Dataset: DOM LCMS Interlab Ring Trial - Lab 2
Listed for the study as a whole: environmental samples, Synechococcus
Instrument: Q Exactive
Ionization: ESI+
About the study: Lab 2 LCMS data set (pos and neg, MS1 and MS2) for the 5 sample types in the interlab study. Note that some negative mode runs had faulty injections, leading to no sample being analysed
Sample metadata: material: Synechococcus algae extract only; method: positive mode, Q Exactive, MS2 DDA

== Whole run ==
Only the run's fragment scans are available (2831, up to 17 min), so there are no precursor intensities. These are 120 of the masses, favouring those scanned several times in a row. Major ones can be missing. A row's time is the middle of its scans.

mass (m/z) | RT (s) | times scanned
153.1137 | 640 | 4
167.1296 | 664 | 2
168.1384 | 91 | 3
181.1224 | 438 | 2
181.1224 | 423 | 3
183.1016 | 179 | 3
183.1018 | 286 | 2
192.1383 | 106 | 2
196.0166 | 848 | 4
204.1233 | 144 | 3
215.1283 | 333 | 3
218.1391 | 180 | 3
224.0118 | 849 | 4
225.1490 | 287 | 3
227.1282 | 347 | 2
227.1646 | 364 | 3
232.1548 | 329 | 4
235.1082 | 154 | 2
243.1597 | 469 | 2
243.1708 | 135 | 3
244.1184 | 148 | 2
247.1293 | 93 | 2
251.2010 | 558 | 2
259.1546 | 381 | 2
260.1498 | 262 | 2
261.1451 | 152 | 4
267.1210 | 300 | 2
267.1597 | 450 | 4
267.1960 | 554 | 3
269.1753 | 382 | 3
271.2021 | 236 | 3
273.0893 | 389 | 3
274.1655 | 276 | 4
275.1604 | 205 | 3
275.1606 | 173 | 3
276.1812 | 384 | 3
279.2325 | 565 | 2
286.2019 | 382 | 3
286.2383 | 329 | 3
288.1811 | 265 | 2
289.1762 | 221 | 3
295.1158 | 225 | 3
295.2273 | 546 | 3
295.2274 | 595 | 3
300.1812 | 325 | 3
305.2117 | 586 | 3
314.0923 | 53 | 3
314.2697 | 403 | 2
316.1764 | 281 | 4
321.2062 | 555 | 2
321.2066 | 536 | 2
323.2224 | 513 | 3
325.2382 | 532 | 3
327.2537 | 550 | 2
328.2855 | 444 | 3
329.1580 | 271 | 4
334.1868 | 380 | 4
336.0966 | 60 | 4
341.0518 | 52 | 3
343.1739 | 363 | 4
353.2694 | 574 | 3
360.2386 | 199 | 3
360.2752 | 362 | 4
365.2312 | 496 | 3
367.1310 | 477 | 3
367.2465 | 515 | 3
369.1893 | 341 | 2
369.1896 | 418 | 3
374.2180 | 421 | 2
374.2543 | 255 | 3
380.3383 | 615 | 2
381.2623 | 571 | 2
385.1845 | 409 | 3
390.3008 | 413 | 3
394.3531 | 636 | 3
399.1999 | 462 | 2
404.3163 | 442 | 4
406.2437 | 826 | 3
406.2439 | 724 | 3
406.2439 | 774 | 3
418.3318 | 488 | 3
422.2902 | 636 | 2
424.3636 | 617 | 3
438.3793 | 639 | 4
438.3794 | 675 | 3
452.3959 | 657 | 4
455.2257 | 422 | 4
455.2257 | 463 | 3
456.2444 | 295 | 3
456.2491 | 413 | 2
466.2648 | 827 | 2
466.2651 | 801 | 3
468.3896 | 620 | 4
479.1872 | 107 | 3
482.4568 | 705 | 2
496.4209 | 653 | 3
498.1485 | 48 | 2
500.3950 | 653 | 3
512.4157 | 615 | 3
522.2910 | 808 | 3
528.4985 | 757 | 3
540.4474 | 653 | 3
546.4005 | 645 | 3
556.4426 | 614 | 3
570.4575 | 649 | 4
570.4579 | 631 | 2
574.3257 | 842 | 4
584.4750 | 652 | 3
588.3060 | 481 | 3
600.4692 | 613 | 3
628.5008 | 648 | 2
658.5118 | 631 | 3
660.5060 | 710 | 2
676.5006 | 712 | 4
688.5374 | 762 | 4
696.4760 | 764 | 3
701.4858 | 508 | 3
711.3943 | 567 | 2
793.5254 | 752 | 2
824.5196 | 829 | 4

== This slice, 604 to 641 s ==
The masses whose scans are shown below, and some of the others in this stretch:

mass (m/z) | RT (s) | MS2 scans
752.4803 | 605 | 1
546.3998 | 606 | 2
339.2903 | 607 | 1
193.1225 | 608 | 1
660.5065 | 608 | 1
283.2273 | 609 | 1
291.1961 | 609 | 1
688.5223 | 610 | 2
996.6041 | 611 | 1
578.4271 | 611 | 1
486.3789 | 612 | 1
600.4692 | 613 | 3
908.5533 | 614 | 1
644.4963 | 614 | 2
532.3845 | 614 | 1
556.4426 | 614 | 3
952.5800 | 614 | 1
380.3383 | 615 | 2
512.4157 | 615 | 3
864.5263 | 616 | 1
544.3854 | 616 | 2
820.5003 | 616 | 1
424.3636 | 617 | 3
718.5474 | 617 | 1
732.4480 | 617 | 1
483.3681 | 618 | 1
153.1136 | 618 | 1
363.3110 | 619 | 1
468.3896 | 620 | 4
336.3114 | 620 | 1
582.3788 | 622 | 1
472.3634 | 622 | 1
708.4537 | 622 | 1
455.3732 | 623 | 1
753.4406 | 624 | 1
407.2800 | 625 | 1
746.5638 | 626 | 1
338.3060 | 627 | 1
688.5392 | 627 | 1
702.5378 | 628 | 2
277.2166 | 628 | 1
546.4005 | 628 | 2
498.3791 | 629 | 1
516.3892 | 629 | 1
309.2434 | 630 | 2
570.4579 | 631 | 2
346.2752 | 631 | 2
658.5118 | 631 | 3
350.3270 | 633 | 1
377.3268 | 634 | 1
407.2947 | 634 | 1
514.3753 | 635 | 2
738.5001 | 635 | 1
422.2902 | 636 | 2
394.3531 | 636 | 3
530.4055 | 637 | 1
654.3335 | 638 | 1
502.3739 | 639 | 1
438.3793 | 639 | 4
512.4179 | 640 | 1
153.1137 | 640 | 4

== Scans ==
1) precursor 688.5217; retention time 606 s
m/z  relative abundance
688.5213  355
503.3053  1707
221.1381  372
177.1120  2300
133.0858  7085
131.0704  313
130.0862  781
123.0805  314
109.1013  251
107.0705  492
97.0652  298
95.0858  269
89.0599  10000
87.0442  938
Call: Best ion formula, uncertain: C34H74NO12+. Class: Organooxygen compounds.
Peak formulas, by exact mass: 688.5213 precursor; 503.3053 C22H47O12+; 177.1120 C8H17O4+; 133.0858 C6H13O3+; 107.0705 C4H11O3+; 89.0599 C4H9O2+; 87.0442 C4H7O2+

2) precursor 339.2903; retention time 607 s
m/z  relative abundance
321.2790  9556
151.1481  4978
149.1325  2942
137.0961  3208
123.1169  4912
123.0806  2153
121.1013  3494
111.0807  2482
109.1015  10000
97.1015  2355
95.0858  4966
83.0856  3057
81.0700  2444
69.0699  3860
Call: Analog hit: FA 18:1 | [M+H]+ | delta +56.0262 | +C3H4O. Formula C21H38O3, [M+H]+. The link is tentative.
Peak formulas, by exact mass: 321.2790 C21H37O2+; 151.1481 C11H19+; 149.1325 C11H17+; 123.1169 C9H15+; 111.0807 C7H11O+; 109.1015 C8H13+; 97.1015 C7H13+; 95.0858 C7H11+; 83.0856 C6H11+; 81.0700 C6H9+; 69.0699 C5H9+

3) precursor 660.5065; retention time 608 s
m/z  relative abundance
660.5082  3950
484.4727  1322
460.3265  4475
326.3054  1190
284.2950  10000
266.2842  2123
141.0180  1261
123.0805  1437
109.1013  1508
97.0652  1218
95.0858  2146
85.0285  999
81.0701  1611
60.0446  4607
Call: C36H70NO9+; most likely C36H69NO9 as [M+H]+. No structure assigned.
Peak formulas, by exact mass: 660.5082 precursor; 484.4727 C30H62NO3+; 460.3265 C24H46NO7+; 326.3054 C20H40NO2+; 284.2950 C18H38NO+; 266.2842 C18H36N+; 141.0180 C6H5O4+; 109.1013 C8H13+; 97.0652 C6H9O+; 95.0858 C7H11+; 85.0285 C4H5O2+; 81.0701 C6H9+; 60.0446 C2H6NO+

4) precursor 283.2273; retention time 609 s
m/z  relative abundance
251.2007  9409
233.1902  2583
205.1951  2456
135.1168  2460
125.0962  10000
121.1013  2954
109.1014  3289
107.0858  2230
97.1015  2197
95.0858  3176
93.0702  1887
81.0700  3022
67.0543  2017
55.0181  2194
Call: The ion is C17H31O3+. Class: Fatty Acyls.
Peak formulas, by exact mass: 251.2007 C16H27O2+; 233.1902 C16H25O+; 205.1951 C15H25+; 135.1168 C10H15+; 109.1014 C8H13+; 107.0858 C8H11+; 97.1015 C7H13+; 95.0858 C7H11+; 93.0702 C7H9+; 81.0700 C6H9+; 67.0543 C5H7+; 55.0181 C3H3O+

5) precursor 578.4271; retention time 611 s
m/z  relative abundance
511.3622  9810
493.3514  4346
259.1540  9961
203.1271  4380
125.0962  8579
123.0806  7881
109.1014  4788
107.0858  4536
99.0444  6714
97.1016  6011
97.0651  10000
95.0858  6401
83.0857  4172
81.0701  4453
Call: Best ion formula, uncertain: C28H61NNaO9+. Another ion of the same compound would help confirm this.
Peak formulas, by exact mass: 259.1540 C13H23O5+; 203.1271 C10H19O4+; 109.1014 C8H13+; 107.0858 C8H11+; 99.0444 C5H7O2+; 97.1016 C7H13+; 97.0651 C6H9O+; 95.0858 C7H11+; 83.0857 C6H11+; 81.0701 C6H9+

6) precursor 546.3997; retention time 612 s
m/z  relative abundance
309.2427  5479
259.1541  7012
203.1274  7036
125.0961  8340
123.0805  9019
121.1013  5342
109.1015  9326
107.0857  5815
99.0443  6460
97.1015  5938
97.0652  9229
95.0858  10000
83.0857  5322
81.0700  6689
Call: C29H56NO8+; most likely C29H52O8 as [M+NH4]+. No structure assigned.
Peak formulas, by exact mass: 309.2427 C19H33O3+; 259.1541 C13H23O5+; 203.1274 C10H19O4+; 109.1015 C8H13+; 107.0857 C8H11+; 99.0443 C5H7O2+; 97.1015 C7H13+; 97.0652 C6H9O+; 95.0858 C7H11+; 83.0857 C6H11+; 81.0700 C6H9+

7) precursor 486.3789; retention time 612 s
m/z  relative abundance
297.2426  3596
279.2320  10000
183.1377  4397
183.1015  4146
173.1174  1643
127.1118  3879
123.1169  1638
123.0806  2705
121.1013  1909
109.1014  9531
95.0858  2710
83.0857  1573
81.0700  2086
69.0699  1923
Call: C27H52NO6+; most likely C27H48O6 as [M+NH4]+. No structure assigned.
Peak formulas, by exact mass: 297.2426 C18H33O3+; 279.2320 C18H31O2+; 183.1377 C11H19O2+; 183.1015 C10H15O3+; 173.1174 C9H17O3+; 127.1118 C8H15O+; 123.1169 C9H15+; 109.1014 C8H13+; 95.0858 C7H11+; 83.0857 C6H11+; 81.0700 C6H9+; 69.0699 C5H9+

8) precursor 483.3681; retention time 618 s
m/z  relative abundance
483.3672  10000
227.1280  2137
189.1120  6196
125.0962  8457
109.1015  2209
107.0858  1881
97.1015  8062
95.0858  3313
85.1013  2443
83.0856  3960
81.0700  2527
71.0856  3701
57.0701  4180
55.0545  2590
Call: Candidate ion formulas, none certain: C28H51O6+, score 0.88. The first would be C28H50O6 as [M+H]+. Under C28H51O6+: fragments: 227.1280 C12H19O4+, 189.1120 C9H17O4+, 109.1015 C8H13+, 107.0858 C8H11+, 97.1015 C7H13+, 95.0858 C7H11+, 85.1013 C6H13+, 83.0856 C6H11+, 81.0700 C6H9+, 71.0856 C5H11+, 57.0701 C4H9+, 55.0545 C4H7+.

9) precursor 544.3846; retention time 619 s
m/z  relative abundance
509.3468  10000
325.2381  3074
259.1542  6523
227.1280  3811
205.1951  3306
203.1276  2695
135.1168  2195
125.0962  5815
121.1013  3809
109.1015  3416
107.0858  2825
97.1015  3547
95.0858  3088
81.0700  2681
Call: C29H54NO8+; most likely C29H50O8 as [M+NH4]+. No structure assigned.
Peak formulas, by exact mass: 509.3468 C29H49O7+; 325.2381 C19H33O4+; 259.1542 C13H23O5+; 227.1280 C12H19O4+; 205.1951 C15H25+; 203.1276 C10H19O4+; 135.1168 C10H15+; 109.1015 C8H13+; 107.0858 C8H11+; 97.1015 C7H13+; 95.0858 C7H11+; 81.0700 C6H9+

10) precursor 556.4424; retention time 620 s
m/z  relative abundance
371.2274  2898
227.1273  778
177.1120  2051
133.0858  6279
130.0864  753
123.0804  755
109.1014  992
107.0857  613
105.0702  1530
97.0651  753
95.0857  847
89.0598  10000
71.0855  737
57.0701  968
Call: C28H62NO9+; most likely C28H58O9 as [M+NH4]+. No structure assigned. Class: Organooxygen compounds.
Structure candidates for C28H58O9 [M+NH4]+, most likely first: Octaethylene glycol monododecyl ether, CCCCCCCCCCCCOCCOCCOCCOCCOCCOCCOCCOCCO 50%; CCCCCCCCCCCCC(O)COCCOCCOCCOCCOCCOCCOCCO 4%; none of these 46%
Peak formulas, by exact mass: 371.2274 C16H35O9+; 227.1273 C12H19O4+; 177.1120 C8H17O4+; 133.0858 C6H13O3+; 109.1014 C8H13+; 107.0857 C8H11+; 105.0702 C8H9+; 97.0651 C6H9O+; 95.0857 C7H11+; 89.0598 C4H9O2+; 71.0855 C5H11+; 57.0701 C4H9+

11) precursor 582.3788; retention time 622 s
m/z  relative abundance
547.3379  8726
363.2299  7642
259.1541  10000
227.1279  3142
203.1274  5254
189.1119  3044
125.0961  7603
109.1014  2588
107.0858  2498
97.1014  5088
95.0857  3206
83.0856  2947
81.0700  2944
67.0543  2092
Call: By mass alone: 109.1014 C8H13+, 107.0858 C8H11+, 97.1014 C7H13+, 95.0857 C7H11+, 83.0856 C6H11+, 81.0700 C6H9+, 67.0543 C5H7+. Candidate ion formulas, none certain: C28H57NO9P+, score 0.38.

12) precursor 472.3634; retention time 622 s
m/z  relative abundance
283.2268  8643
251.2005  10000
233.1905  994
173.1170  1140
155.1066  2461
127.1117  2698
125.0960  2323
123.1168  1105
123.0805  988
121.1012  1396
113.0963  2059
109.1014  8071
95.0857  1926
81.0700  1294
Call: C26H50NO6+; most likely C26H46O6 as [M+NH4]+. No structure assigned.
Peak formulas, by exact mass: 283.2268 C17H31O3+; 251.2005 C16H27O2+; 233.1905 C16H25O+; 173.1170 C9H17O3+; 155.1066 C9H15O2+; 127.1117 C8H15O+; 123.1168 C9H15+; 113.0963 C7H13O+; 109.1014 C8H13+; 95.0857 C7H11+; 81.0700 C6H9+

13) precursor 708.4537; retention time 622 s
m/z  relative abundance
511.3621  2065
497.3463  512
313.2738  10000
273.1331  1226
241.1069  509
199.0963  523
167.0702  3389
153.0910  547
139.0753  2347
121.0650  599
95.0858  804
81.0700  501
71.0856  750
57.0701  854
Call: C35H66NO13+; most likely C35H62O13 as [M+NH4]+. No structure assigned.
Peak formulas, by exact mass: 511.3621 C29H51O7+; 497.3463 C28H49O7+; 313.2738 C19H37O3+; 273.1331 C13H21O6+; 241.1069 C12H17O5+; 199.0963 C10H15O4+; 167.0702 C9H11O3+; 153.0910 C9H13O2+; 139.0753 C8H11O2+; 121.0650 C8H9O+; 95.0858 C7H11+; 81.0700 C6H9+; 71.0856 C5H11+; 57.0701 C4H9+

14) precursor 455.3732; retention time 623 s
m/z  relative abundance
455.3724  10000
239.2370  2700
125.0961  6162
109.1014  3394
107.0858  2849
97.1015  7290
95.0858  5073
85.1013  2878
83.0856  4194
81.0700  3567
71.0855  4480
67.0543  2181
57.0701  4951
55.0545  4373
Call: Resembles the [M+H]+ spectrum of MG 24:1 (m/z 441.3938); the precursor differs by +O -H2. Formula C27H50O5, [M+H]+. The scaffold is a hypothesis.
Peak formulas, by exact mass: 455.3724 precursor; 109.1014 C8H13+; 107.0858 C8H11+; 97.1015 C7H13+; 95.0858 C7H11+; 85.1013 C6H13+; 83.0856 C6H11+; 81.0700 C6H9+; 71.0855 C5H11+; 67.0543 C5H7+; 57.0701 C4H9+; 55.0545 C4H7+

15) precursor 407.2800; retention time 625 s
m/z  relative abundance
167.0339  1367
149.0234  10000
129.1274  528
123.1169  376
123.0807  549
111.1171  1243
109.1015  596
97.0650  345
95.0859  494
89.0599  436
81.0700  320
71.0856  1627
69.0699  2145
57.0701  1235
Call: The ion is C24H39O5+. Class: Benzene and substituted derivatives.
Peak formulas, by exact mass: 167.0339 C8H7O4+; 149.0234 C8H5O3+; 129.1274 C8H17O+; 111.1171 C8H15+; 109.1015 C8H13+; 95.0859 C7H11+; 71.0856 C5H11+; 69.0699 C5H9+; 57.0701 C4H9+

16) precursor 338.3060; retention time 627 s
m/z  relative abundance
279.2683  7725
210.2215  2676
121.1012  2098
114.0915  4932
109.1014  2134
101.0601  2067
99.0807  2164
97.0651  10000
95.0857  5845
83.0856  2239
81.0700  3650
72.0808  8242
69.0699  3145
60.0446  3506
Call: Best ion formula, uncertain: C21H40NO2+. The call may need more than this one scan.
Peak formulas, by exact mass: 279.2683 C19H35O+; 210.2215 C14H28N+; 114.0915 C6H12NO+; 109.1014 C8H13+; 101.0601 C5H9O2+; 99.0807 C6H11O+; 97.0651 C6H9O+; 95.0857 C7H11+; 83.0856 C6H11+; 81.0700 C6H9+; 72.0808 C4H10N+; 69.0699 C5H9+; 60.0446 C2H6NO+

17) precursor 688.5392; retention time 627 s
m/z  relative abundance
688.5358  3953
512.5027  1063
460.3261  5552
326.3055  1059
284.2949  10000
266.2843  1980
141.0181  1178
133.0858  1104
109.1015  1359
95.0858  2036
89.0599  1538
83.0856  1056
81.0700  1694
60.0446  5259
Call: Likely alpha-glucuronyl ceramide, CCCCCCCCCCCCCCCC(O)C(COC1OC(C(=O)O)C(O)C(O)C1O)NC(=O)CCCCCCCCCCCCC or a close isomer (C38H73NO9, [M+H]+).
Peak formulas, by exact mass: 688.5358 precursor; 512.5027 C32H66NO3+; 460.3261 C24H46NO7+; 326.3055 C20H40NO2+; 284.2949 C18H38NO+; 266.2843 C18H36N+; 141.0181 C6H5O4+; 109.1015 C8H13+; 95.0858 C7H11+; 83.0856 C6H11+; 81.0700 C6H9+; 60.0446 C2H6NO+

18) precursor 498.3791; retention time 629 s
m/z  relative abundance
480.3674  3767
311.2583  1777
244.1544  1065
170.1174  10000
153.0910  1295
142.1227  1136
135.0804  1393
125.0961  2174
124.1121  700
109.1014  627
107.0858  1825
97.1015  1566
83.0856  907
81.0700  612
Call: C28H52NO6+; most likely C28H51NO6 as [M+H]+. No structure assigned. Class: Glycerolipids.
Structure candidates for C28H51NO6 [M+H]+, most likely first: CCCCCCC=CCCCCCCCC(=O)OC(CO)COC(=O)CCCCCCCC(N)=O (in silico) 9%; CCCCCCC=CCCCCCCCC(=O)OCC(O)COC(=O)CCCCCCCC(N)=O (in silico) 4%; none of these 87%
Peak formulas, by exact mass: 480.3674 C28H50NO5+; 311.2583 C19H35O3+; 244.1544 C12H22NO4+; 170.1174 C9H16NO2+; 153.0910 C9H13O2+; 142.1227 C8H16NO+; 135.0804 C9H11O+; 124.1121 C8H14N+; 109.1014 C8H13+; 107.0858 C8H11+; 97.1015 C7H13+; 83.0856 C6H11+; 81.0700 C6H9+

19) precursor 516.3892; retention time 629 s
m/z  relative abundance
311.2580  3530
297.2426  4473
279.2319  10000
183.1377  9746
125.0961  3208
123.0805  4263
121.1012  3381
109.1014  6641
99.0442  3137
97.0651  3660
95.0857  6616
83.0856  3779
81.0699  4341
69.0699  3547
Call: C28H54NO7+; most likely C28H50O7 as [M+NH4]+. No structure assigned.
Peak formulas, by exact mass: 311.2580 C19H35O3+; 297.2426 C18H33O3+; 279.2319 C18H31O2+; 183.1377 C11H19O2+; 109.1014 C8H13+; 99.0442 C5H7O2+; 97.0651 C6H9O+; 95.0857 C7H11+; 83.0856 C6H11+; 81.0699 C6H9+; 69.0699 C5H9+

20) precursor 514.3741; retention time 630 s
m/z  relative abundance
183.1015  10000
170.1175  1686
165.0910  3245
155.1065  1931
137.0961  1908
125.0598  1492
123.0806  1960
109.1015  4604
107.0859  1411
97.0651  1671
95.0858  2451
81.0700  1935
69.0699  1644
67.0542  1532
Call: C28H52NO7+; most likely C28H48O7 as [M+NH4]+. No structure assigned.
Peak formulas, by exact mass: 183.1015 C10H15O3+; 170.1175 C9H16NO2+; 165.0910 C10H13O2+; 155.1065 C9H15O2+; 125.0598 C7H9O2+; 109.1015 C8H13+; 107.0859 C8H11+; 97.0651 C6H9O+; 95.0858 C7H11+; 81.0700 C6H9+; 69.0699 C5H9+; 67.0542 C5H7+

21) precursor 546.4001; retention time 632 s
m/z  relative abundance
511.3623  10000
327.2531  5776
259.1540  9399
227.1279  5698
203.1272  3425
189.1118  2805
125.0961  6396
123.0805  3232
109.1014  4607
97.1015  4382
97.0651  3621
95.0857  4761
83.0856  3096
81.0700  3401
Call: C29H56NO8+; most likely C29H52O8 as [M+NH4]+. No structure assigned.
Peak formulas, by exact mass: 511.3623 C29H51O7+; 327.2531 C19H35O4+; 259.1540 C13H23O5+; 227.1279 C12H19O4+; 203.1272 C10H19O4+; 189.1118 C9H17O4+; 109.1014 C8H13+; 97.1015 C7H13+; 97.0651 C6H9O+; 95.0857 C7H11+; 83.0856 C6H11+; 81.0700 C6H9+

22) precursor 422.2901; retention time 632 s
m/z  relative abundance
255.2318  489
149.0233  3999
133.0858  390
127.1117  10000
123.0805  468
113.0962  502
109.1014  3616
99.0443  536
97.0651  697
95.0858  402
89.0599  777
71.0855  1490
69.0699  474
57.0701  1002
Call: The ion is C24H40NO5+.
Peak formulas, by exact mass: 255.2318 C16H31O2+; 149.0233 C8H5O3+; 127.1117 C8H15O+; 113.0962 C7H13O+; 109.1014 C8H13+; 99.0443 C5H7O2+; 97.0651 C6H9O+; 95.0858 C7H11+; 71.0855 C5H11+; 69.0699 C5H9+; 57.0701 C4H9+

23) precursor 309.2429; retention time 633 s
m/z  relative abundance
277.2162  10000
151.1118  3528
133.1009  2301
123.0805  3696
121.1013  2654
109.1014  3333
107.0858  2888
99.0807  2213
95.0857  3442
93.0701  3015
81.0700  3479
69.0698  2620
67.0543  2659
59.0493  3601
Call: The ion is C19H33O3+. Class: Fatty Acyls.
Peak formulas, by exact mass: 277.2162 C18H29O2+; 151.1118 C10H15O+; 133.1009 C10H13+; 109.1014 C8H13+; 107.0858 C8H11+; 99.0807 C6H11O+; 95.0857 C7H11+; 93.0701 C7H9+; 81.0700 C6H9+; 69.0698 C5H9+; 67.0543 C5H7+; 59.0493 C3H7O+

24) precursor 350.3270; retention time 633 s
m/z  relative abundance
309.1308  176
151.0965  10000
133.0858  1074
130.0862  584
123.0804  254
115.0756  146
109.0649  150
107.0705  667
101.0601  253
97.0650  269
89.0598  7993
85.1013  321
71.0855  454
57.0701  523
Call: C19H44NO4+; most likely C19H40O4 as [M+NH4]+. No structure assigned. Class: Organooxygen compounds.
Structure candidates for C19H40O4 [M+NH4]+, most likely first: 2-[2-(2-tridecoxyethoxy)ethoxy]ethanol, CCCCCCCCCCCCCOCCOCCOCCO 50%; 2-[2-(2-tridecan-2-yloxyethoxy)ethoxy]ethanol, CCCCCCCCCCCC(C)OCCOCCOCCO 9%; none of these 41%
Peak formulas, by exact mass: 151.0965 C6H15O4+; 107.0705 C4H11O3+; 71.0855 C5H11+; 57.0701 C4H9+

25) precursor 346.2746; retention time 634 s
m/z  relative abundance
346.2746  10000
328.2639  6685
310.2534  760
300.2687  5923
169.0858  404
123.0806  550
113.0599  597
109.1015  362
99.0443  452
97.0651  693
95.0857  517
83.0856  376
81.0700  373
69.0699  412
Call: C22H36NO2+; most likely C22H35NO2 as [M+H]+. No structure assigned.
Peak formulas, by exact mass: 346.2746 precursor; 328.2639 C22H34NO+; 310.2534 C22H32N+; 300.2687 C21H34N+; 113.0599 C6H9O2+; 109.1015 C8H13+; 99.0443 C5H7O2+; 97.0651 C6H9O+; 95.0857 C7H11+; 83.0856 C6H11+; 81.0700 C6H9+; 69.0699 C5H9+

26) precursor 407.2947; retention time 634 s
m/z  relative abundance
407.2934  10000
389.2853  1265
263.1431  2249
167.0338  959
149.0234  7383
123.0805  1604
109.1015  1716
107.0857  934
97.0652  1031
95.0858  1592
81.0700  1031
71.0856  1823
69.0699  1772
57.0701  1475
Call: By mass alone: 109.1015 C8H13+, 107.0857 C8H11+, 97.0652 C6H9O+, 95.0858 C7H11+, 81.0700 C6H9+, 71.0856 C5H11+, 69.0699 C5H9+, 57.0701 C4H9+. Candidate ion formulas, none certain: C20H43N2O4S+, score 0.14.

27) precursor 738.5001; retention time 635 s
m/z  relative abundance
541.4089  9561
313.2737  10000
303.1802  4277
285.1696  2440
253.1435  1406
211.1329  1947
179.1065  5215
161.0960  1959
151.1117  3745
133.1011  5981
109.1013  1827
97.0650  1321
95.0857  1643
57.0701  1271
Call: C37H72NO13+; most likely C37H68O13 as [M+NH4]+. No structure assigned.
Peak formulas, by exact mass: 541.4089 C31H57O7+; 313.2737 C19H37O3+; 303.1802 C15H27O6+; 285.1696 C15H25O5+; 253.1435 C14H21O4+; 211.1329 C12H19O3+; 179.1065 C11H15O2+; 161.0960 C11H13O+; 151.1117 C10H15O+; 133.1011 C10H13+; 109.1013 C8H13+; 97.0650 C6H9O+; 95.0857 C7H11+; 57.0701 C4H9+

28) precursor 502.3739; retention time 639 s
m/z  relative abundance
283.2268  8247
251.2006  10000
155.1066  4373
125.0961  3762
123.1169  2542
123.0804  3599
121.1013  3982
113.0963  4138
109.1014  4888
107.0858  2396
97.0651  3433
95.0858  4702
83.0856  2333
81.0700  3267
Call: C27H52NO7+; most likely C27H48O7 as [M+NH4]+. No structure assigned.
Peak formulas, by exact mass: 283.2268 C17H31O3+; 251.2006 C16H27O2+; 155.1066 C9H15O2+; 123.1169 C9H15+; 113.0963 C7H13O+; 109.1014 C8H13+; 107.0858 C8H11+; 97.0651 C6H9O+; 95.0858 C7H11+; 83.0856 C6H11+; 81.0700 C6H9+

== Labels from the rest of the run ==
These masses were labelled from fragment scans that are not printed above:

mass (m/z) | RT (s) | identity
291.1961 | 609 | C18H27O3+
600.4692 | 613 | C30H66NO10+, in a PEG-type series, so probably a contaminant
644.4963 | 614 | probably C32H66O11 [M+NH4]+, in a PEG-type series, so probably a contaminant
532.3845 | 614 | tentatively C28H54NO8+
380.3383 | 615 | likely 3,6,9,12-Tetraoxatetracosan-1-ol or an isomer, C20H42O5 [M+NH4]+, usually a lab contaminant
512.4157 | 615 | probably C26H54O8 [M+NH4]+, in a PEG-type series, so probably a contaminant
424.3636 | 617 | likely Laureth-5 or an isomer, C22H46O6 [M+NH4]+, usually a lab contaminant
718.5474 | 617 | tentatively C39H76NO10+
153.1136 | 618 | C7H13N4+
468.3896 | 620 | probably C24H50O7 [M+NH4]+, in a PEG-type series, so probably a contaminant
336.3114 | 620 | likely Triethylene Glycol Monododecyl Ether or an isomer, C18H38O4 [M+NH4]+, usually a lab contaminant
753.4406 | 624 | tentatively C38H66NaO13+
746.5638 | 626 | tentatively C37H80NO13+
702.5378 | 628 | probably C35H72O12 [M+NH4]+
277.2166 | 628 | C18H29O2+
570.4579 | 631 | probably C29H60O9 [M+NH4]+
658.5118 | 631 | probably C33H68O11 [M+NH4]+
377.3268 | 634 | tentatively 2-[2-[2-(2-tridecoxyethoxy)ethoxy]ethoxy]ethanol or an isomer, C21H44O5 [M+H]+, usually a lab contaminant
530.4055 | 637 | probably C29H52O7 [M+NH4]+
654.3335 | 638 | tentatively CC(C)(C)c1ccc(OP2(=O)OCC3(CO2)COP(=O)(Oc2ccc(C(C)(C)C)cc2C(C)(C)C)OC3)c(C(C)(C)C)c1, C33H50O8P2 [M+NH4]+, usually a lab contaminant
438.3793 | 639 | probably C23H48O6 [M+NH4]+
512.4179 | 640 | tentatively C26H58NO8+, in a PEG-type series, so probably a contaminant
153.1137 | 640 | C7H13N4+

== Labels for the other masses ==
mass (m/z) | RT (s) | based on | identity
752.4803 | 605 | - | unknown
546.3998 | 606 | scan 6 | probably C29H52O8 [M+NH4]+
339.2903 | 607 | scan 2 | probably C21H38O3 [M+H]+
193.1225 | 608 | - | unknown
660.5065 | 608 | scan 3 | probably C36H69NO9 [M+H]+
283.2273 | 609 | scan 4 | C17H31O3+
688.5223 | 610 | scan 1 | tentatively C34H74NO12+, in a PEG-type series, so probably a contaminant
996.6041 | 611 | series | probably a PEG-type polymer or detergent, in a series with steps of C2H4O
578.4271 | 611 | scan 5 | tentatively C28H61NNaO9+
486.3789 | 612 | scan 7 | probably C27H48O6 [M+NH4]+
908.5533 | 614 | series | probably a PEG-type polymer or detergent, in a series with steps of C2H4O
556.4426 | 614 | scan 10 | probably C28H58O9 [M+NH4]+, in a PEG-type series, so probably a contaminant
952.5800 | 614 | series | probably a PEG-type polymer or detergent, in a series with steps of C2H4O
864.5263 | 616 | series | probably a PEG-type polymer or detergent, in a series with steps of C2H4O
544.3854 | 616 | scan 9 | probably C29H50O8 [M+NH4]+
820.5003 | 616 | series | probably a PEG-type polymer or detergent, in a series with steps of C2H4O
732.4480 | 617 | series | probably a PEG-type polymer or detergent, in a series with steps of C2H4O
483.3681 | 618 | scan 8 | unknown
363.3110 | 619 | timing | probably [M+H]+ of the molecule that gives 380.3383 (likely 3,6,9,12-Tetraoxatetracosan-1-ol or an isomer), usually a lab contaminant
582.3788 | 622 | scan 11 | unknown
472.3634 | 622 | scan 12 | probably C26H46O6 [M+NH4]+
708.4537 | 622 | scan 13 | probably C35H62O13 [M+NH4]+
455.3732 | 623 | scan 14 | probably C27H50O5 [M+H]+
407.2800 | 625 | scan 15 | C24H39O5+
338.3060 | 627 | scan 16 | tentatively C21H40NO2+
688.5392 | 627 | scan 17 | likely alpha-glucuronyl ceramide or an isomer, C38H73NO9 [M+H]+
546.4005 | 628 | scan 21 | probably C29H52O8 [M+NH4]+
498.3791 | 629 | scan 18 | probably C28H51NO6 [M+H]+
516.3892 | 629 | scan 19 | probably C28H50O7 [M+NH4]+
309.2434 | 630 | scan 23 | C19H33O3+
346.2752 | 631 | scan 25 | probably C22H35NO2 [M+H]+
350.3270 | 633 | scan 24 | probably C19H40O4 [M+NH4]+
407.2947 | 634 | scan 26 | unknown
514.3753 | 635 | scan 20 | probably C28H48O7 [M+NH4]+
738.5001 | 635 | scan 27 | probably C37H68O13 [M+NH4]+
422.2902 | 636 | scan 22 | C24H40NO5+
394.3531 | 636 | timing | probably [M+NH4]+ of the molecule that gives 377.3268 (C21H44O5), usually a lab contaminant
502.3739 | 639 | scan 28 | probably C27H48O7 [M+NH4]+

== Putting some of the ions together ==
- At 615 s, 2 masses probably come from one molecule, likely 3,6,9,12-Tetraoxatetracosan-1-ol or an isomer (C20H42O5), usually a lab contaminant: 380.3383 [M+NH4]+ and 363.3110 [M+H]+.
- At 634 s, 2 masses probably come from one molecule, tentatively 2-[2-[2-(2-tridecoxyethoxy)ethoxy]ethoxy]ethanol or an isomer (C21H44O5), usually a lab contaminant: 377.3268 [M+H]+ and 394.3531 [M+NH4]+.